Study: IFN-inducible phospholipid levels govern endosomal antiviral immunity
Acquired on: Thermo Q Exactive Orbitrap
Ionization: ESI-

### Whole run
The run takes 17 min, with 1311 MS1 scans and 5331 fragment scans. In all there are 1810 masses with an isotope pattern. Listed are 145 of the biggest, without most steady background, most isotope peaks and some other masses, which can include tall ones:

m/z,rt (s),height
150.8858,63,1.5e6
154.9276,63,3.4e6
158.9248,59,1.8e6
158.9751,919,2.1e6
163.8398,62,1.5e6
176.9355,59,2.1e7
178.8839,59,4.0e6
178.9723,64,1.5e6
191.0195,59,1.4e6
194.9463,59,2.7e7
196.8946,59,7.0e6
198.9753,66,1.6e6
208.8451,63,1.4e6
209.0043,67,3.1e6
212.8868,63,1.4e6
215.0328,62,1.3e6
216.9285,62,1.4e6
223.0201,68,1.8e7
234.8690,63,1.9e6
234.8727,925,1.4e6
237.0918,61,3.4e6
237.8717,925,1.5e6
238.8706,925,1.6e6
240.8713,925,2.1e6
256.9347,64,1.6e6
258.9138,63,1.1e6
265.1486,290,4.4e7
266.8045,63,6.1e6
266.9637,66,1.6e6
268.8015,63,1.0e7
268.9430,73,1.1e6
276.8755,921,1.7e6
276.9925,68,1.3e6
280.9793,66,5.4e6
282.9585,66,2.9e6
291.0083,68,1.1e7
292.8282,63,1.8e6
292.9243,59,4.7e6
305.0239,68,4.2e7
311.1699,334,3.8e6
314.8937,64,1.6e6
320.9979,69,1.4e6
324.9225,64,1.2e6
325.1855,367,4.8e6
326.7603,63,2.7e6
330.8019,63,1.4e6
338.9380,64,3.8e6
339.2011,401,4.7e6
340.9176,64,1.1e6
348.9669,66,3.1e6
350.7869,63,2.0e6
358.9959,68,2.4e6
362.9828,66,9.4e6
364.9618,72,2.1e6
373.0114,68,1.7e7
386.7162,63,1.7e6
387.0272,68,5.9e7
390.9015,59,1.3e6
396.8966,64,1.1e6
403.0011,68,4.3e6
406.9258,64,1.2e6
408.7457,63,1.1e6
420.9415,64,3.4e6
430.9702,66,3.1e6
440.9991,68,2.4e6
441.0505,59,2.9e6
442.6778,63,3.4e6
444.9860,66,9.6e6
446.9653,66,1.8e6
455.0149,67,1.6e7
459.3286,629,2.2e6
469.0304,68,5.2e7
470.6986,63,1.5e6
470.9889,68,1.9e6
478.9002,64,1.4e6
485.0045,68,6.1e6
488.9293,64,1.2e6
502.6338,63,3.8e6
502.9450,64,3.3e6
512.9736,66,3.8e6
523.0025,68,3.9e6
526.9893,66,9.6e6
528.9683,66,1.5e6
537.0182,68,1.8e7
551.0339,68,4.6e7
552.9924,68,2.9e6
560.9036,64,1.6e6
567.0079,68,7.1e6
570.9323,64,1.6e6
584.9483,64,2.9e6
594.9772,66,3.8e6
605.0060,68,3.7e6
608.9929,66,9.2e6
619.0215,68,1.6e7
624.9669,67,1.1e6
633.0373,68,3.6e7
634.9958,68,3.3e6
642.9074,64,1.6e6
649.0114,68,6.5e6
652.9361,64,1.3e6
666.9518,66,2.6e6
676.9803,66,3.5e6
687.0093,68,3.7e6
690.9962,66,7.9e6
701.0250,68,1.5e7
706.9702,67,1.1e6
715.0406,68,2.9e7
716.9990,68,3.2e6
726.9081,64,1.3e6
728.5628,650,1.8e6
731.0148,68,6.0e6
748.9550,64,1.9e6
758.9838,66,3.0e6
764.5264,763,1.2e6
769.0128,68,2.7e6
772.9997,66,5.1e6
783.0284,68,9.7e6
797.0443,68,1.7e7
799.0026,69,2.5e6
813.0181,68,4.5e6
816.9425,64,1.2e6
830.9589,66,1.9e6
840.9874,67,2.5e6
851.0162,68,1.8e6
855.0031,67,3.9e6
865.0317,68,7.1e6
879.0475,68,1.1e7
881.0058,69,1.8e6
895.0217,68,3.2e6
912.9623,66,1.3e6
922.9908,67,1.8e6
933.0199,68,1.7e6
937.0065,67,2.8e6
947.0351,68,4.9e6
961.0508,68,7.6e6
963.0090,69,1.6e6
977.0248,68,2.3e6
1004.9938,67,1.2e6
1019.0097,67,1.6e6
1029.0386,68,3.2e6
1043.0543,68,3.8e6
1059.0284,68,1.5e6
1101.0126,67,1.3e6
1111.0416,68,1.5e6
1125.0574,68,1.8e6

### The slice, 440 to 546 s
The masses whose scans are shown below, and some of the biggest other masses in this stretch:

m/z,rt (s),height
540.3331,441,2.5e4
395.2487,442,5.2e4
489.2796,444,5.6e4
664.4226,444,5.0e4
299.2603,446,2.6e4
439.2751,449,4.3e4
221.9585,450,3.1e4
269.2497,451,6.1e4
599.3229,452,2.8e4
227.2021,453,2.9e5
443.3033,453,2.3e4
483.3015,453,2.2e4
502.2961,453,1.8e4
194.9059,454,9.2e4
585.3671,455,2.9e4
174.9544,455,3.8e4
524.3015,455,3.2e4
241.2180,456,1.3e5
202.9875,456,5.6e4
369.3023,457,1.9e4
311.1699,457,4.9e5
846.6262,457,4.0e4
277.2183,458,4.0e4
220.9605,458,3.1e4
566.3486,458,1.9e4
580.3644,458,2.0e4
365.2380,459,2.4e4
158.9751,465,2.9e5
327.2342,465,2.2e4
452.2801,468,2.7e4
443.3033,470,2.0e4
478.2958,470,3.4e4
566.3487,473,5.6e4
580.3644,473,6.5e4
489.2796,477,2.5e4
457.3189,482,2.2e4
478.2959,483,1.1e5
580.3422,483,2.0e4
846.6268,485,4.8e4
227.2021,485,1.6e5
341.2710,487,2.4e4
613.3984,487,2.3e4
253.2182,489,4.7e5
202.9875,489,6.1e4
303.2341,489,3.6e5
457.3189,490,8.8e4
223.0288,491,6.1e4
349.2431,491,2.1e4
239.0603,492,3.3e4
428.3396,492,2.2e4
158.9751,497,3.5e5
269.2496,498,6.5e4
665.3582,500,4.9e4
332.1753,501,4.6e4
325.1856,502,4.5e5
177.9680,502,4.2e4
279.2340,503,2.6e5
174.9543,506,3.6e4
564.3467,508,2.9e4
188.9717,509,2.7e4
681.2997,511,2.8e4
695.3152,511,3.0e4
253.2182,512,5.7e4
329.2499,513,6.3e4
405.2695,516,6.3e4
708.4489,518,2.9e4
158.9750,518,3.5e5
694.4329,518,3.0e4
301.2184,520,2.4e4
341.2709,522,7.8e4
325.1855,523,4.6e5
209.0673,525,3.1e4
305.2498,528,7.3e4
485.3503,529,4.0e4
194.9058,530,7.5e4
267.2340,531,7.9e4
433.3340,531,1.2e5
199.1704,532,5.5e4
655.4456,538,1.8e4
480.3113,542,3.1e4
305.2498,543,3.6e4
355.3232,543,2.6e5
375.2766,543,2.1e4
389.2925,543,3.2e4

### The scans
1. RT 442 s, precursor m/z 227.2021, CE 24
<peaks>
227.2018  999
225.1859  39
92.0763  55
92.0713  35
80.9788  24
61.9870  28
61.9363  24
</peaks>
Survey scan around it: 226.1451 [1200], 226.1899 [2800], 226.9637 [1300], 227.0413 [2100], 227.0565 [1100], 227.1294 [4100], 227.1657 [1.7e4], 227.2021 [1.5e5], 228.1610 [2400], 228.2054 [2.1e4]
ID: Tentative composition C14H27O2-. A better scan would help confirm this.

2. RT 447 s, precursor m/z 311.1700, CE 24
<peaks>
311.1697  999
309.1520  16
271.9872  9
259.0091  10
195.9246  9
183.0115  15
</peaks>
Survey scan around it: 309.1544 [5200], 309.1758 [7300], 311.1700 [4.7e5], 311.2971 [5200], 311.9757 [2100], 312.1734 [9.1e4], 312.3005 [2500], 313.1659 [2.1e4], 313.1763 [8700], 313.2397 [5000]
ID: Tentative composition C17H27O3S-. A better scan would help confirm this.

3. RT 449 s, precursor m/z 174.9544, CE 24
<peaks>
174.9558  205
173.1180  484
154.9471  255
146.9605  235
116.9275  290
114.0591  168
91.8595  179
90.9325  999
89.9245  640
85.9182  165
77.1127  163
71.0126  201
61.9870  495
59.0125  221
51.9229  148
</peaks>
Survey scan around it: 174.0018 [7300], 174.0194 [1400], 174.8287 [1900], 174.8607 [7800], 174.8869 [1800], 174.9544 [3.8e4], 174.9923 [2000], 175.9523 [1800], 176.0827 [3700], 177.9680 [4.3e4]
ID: Likely inorganic or metal-containing ion.

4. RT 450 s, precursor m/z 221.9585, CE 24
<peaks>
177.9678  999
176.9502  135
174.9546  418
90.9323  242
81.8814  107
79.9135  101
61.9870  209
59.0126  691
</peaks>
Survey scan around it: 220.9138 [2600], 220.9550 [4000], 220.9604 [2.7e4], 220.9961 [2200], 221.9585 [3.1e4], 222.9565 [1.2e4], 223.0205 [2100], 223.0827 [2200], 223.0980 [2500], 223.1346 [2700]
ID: Likely inorganic or metal-containing ion.

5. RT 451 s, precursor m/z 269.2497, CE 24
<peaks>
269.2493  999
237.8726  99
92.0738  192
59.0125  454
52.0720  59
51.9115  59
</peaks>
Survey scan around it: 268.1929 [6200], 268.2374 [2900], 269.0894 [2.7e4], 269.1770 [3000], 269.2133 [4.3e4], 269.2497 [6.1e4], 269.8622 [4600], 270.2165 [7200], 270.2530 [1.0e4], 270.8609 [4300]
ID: Tentative composition C17H33O2-. The spectrum may be mixed.

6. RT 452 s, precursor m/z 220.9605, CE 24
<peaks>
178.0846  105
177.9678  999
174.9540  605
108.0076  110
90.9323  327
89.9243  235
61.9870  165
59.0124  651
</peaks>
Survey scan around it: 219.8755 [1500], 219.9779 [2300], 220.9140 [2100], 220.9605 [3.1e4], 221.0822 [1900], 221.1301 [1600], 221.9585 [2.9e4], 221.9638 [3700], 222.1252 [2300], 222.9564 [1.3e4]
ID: Likely inorganic or metal-containing ion.

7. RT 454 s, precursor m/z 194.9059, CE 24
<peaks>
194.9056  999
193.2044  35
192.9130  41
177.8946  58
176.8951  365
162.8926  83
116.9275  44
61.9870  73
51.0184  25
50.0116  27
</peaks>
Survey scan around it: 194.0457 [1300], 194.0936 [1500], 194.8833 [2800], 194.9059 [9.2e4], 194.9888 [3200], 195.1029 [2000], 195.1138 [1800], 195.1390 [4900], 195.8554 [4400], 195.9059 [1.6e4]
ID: Likely inorganic or metal-containing ion.

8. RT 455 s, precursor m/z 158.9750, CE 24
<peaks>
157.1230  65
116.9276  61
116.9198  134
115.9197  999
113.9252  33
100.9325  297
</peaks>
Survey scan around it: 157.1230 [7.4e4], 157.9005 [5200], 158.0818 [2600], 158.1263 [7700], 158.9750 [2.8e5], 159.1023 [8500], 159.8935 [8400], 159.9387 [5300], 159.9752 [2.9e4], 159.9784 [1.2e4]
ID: Likely inorganic or metal-containing ion.

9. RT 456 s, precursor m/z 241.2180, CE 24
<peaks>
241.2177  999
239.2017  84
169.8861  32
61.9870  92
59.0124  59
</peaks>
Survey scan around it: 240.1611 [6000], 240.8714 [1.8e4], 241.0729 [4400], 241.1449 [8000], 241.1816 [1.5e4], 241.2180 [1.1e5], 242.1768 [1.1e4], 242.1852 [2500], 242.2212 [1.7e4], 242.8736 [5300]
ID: Tentative composition C15H29O2-. A better scan would help confirm this.

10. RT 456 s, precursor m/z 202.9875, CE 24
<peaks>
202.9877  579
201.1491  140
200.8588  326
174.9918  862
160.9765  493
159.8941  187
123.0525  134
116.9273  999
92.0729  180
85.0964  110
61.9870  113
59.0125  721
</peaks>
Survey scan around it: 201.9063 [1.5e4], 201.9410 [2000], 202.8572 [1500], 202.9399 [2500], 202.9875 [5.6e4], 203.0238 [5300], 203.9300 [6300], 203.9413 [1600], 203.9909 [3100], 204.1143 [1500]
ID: Mass differences fit CO to 174.9918, C2H2O to 160.9765.

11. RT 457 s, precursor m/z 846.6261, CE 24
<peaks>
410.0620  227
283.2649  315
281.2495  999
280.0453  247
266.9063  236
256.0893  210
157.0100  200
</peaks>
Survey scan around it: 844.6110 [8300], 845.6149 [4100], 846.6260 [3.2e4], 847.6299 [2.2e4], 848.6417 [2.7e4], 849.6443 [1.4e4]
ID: C46H89NO10P-; most likely C45H88NO8P as [M+HCOO]-. No structure assigned.
Peak assignments:
283.2649 = C18H35O2-
281.2495 = C18H33O2-

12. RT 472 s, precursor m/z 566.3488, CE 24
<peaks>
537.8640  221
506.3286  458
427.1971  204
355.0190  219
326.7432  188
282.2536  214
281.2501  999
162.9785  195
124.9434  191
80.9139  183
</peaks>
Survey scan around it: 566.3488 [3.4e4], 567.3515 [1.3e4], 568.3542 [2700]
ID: Fragments are those of a lysophosphatidylcholine. Mass fits LPC 18:1, C26H52NO7P, as [M+HCOO]-. Double-bond position and branching are not determined.
Peak assignments:
281.2501 = C18H33O2-

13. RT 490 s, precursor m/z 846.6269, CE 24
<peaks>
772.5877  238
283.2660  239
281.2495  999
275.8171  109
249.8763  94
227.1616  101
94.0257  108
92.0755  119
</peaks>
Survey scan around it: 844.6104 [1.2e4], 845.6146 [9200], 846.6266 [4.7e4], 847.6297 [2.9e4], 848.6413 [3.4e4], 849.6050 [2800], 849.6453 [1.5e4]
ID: [M+CH3COO]- of PC 18:0_18:1, C44H86NO8P (rule-based lipid annotation). Double-bond positions are not determined.
Peak assignments:
772.5877 = C43H83NO8P-
281.2495 = C18H33O2-

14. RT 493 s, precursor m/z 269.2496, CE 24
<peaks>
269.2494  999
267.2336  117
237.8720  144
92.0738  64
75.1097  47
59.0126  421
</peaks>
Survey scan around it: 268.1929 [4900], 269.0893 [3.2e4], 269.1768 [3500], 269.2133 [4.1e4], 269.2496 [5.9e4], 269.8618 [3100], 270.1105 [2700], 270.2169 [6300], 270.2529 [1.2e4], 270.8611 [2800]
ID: C17H33O2-; most likely C17H34O2 as [M-H]-. No structure assigned. The spectrum may be mixed.

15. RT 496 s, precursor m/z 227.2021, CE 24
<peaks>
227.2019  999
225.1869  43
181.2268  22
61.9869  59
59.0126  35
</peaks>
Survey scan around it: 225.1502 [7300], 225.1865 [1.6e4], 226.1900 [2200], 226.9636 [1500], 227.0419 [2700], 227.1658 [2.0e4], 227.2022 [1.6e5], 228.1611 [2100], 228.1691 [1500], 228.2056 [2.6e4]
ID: Ion formula C14H27O2-; adduct and structure open. A better scan would help confirm this.

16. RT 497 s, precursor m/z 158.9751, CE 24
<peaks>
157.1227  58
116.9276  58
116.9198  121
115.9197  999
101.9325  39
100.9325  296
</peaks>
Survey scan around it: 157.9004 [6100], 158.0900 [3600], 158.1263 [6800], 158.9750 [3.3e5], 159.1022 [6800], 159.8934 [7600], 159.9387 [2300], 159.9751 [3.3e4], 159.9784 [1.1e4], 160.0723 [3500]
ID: Likely inorganic or metal-containing ion.

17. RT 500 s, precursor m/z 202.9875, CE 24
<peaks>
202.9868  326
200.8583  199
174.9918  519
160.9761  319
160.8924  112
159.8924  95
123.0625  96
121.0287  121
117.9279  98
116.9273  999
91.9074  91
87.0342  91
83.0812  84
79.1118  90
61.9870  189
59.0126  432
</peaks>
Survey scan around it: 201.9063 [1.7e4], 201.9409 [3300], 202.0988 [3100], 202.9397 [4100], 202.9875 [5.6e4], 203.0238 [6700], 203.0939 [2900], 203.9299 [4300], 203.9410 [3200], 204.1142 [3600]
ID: Mass differences fit CO to 174.9918, C2H2O to 160.9761.

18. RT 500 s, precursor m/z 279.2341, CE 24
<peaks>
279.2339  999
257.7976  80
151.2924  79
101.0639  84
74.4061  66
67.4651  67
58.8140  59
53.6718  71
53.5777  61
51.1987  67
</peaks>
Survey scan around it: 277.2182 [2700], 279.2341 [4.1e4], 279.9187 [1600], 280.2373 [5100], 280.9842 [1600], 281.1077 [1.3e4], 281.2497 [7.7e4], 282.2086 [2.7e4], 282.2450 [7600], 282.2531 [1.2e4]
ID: Ion formula C18H31O2-; adduct and structure open. A better scan would help confirm this.

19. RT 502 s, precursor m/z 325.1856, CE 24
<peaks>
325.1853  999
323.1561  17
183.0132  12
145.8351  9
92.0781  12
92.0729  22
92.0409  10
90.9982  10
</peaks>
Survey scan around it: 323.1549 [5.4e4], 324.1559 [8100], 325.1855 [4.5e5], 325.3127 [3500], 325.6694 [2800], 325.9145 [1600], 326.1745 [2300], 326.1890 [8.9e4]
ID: C18H29O3S-; most likely C18H30O3S as [M-H]-. No structure assigned.

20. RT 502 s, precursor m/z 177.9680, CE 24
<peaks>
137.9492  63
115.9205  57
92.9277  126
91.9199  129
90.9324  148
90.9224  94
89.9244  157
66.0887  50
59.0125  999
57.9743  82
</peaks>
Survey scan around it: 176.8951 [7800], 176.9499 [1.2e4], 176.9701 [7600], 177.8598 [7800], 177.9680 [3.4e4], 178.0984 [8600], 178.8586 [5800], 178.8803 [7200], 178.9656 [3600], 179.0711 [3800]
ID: Likely inorganic or metal-containing ion.

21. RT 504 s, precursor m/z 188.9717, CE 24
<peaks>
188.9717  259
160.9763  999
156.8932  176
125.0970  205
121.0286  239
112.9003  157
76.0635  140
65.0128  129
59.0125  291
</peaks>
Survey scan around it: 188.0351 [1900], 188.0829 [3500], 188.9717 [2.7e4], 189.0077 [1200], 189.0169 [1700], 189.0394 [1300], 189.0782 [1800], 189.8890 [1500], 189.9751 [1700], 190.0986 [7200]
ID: Mass differences fit CO to 160.9763.

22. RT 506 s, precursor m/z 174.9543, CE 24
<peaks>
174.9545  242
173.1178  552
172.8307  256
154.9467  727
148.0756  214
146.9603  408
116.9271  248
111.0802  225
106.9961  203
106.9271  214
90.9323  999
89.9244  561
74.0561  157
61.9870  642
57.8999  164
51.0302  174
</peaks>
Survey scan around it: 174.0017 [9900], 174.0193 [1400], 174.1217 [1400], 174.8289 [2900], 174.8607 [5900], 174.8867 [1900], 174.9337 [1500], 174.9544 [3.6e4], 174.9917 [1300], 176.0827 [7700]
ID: Likely inorganic or metal-containing ion.

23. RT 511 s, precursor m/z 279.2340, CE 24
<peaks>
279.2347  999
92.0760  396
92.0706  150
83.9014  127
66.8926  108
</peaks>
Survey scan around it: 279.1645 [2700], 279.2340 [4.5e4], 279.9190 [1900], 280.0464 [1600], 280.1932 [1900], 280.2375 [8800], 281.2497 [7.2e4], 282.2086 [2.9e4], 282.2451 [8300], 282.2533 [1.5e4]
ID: Ion formula C18H31O2-; adduct and structure open. Possibly formed in the source.

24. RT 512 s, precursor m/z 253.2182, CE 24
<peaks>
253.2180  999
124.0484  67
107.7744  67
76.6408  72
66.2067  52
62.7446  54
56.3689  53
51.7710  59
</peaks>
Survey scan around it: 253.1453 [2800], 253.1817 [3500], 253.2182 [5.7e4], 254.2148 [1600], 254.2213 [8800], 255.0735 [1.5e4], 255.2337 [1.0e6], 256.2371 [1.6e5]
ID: Tentative composition C16H29O2-. A better scan would help confirm this.

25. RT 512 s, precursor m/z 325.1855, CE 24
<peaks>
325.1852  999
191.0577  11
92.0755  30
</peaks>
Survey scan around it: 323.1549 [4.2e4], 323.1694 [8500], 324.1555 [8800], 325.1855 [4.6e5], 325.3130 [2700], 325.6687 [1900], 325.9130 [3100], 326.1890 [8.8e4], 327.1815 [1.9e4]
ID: Tentative composition C18H29O3S-. A better scan would help confirm this.

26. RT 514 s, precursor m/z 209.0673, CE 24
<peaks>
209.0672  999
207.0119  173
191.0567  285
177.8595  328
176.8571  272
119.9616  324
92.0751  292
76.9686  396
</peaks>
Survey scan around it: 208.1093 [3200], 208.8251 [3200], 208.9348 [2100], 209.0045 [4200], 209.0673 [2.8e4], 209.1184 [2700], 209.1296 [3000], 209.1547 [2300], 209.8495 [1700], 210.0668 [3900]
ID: Likely inorganic or metal-containing ion.

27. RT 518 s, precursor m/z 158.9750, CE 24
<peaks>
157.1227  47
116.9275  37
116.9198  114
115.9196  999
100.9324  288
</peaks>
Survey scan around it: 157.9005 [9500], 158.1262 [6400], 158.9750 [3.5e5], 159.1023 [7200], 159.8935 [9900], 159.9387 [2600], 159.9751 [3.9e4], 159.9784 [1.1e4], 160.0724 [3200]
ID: Likely inorganic or metal-containing ion.

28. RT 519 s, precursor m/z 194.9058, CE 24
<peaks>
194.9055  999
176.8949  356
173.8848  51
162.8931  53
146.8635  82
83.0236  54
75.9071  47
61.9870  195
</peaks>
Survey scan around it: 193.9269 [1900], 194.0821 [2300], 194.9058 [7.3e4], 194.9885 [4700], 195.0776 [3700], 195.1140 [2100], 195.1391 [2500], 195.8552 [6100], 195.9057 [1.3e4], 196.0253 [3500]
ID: Likely inorganic or metal-containing ion.

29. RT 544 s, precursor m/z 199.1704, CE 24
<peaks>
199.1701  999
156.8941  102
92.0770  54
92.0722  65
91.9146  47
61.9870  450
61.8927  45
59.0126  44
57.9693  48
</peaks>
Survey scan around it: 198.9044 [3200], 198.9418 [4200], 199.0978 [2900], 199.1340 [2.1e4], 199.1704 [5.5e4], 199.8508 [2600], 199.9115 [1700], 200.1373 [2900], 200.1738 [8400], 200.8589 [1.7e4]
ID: Likely inorganic or metal-containing ion.

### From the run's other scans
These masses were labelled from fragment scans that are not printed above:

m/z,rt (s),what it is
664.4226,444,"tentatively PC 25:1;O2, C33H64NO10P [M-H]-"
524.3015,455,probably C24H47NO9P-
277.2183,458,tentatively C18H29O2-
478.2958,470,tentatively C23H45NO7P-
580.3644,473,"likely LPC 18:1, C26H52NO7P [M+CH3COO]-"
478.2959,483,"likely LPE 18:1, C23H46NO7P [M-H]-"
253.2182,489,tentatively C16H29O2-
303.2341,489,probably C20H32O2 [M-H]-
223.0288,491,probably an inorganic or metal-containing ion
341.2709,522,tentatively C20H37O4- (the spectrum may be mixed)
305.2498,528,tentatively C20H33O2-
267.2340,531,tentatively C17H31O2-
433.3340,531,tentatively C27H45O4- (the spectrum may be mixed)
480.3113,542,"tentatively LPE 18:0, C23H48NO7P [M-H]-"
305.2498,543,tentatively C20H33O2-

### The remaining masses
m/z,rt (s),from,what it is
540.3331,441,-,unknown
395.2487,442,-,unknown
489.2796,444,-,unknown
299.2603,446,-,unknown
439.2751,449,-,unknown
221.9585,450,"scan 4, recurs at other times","probably an inorganic or metal-containing ion (perhaps background, or a peak's tail)"
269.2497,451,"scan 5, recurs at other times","tentatively C17H33O2- (the spectrum may be mixed) (perhaps background, or a peak's tail)"
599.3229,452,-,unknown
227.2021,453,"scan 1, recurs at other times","tentatively C14H27O2- (perhaps background, or a peak's tail)"
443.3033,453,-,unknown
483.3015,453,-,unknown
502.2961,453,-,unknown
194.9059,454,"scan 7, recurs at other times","probably an inorganic or metal-containing ion (perhaps background, or a peak's tail)"
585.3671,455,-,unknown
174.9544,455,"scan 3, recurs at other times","probably an inorganic or metal-containing ion (perhaps background, or a peak's tail)"
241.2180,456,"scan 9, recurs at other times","tentatively C15H29O2- (perhaps background, or a peak's tail)"
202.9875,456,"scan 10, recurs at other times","unknown (perhaps background, or a peak's tail)"
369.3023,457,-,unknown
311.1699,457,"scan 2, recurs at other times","tentatively C17H27O3S- (perhaps background, or a peak's tail)"
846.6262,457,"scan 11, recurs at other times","probably C45H88NO8P [M+HCOO]- (perhaps background, or a peak's tail)"
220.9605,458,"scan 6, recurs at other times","probably an inorganic or metal-containing ion (perhaps background, or a peak's tail)"
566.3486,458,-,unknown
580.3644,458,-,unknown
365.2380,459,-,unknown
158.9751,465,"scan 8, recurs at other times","probably an inorganic or metal-containing ion (perhaps background, or a peak's tail)"
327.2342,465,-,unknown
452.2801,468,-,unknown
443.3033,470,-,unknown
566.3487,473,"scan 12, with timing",probably [M+HCOO]- of the molecule that gives 580.3644 (likely LPC 18:1)
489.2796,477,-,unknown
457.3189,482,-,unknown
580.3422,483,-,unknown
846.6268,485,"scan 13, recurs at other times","PC 18:0_18:1, C44H86NO8P [M+CH3COO]- (perhaps background, or a peak's tail)"
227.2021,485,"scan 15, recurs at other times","probably C14H27O2- (perhaps background, or a peak's tail)"
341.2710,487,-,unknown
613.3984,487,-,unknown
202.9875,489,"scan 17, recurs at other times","unknown (perhaps background, or a peak's tail)"
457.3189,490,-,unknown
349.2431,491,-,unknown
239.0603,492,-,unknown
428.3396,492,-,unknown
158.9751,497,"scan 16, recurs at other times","probably an inorganic or metal-containing ion (perhaps background, or a peak's tail)"
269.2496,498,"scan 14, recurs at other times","probably C17H34O2 [M-H]- (the spectrum may be mixed) (perhaps background, or a peak's tail)"
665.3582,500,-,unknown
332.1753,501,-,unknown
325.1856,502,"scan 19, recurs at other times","probably C18H30O3S [M-H]- (perhaps background, or a peak's tail)"
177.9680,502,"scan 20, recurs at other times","probably an inorganic or metal-containing ion (perhaps background, or a peak's tail)"
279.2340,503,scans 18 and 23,probably C18H31O2-
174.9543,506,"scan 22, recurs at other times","probably an inorganic or metal-containing ion (perhaps background, or a peak's tail)"
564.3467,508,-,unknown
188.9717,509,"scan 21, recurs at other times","unknown (perhaps background, or a peak's tail)"
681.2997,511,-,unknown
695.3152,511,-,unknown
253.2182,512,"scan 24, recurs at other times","tentatively C16H29O2- (perhaps background, or a peak's tail)"
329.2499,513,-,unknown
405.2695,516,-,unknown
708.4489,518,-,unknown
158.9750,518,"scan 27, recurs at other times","probably an inorganic or metal-containing ion (perhaps background, or a peak's tail)"
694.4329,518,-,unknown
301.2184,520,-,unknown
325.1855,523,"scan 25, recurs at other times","tentatively C18H29O3S- (perhaps background, or a peak's tail)"
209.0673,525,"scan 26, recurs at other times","probably an inorganic or metal-containing ion (perhaps background, or a peak's tail)"
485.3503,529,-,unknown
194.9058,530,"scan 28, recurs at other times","probably an inorganic or metal-containing ion (perhaps background, or a peak's tail)"
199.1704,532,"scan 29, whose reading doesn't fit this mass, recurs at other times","unknown (perhaps background, or a peak's tail)"
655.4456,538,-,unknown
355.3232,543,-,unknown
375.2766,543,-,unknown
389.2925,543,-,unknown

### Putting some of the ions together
- At 473 s, 2 masses probably come from one molecule, likely LPC 18:1 (C26H52NO7P): 580.3644 [M+CH3COO]- and 566.3487 [M+HCOO]-.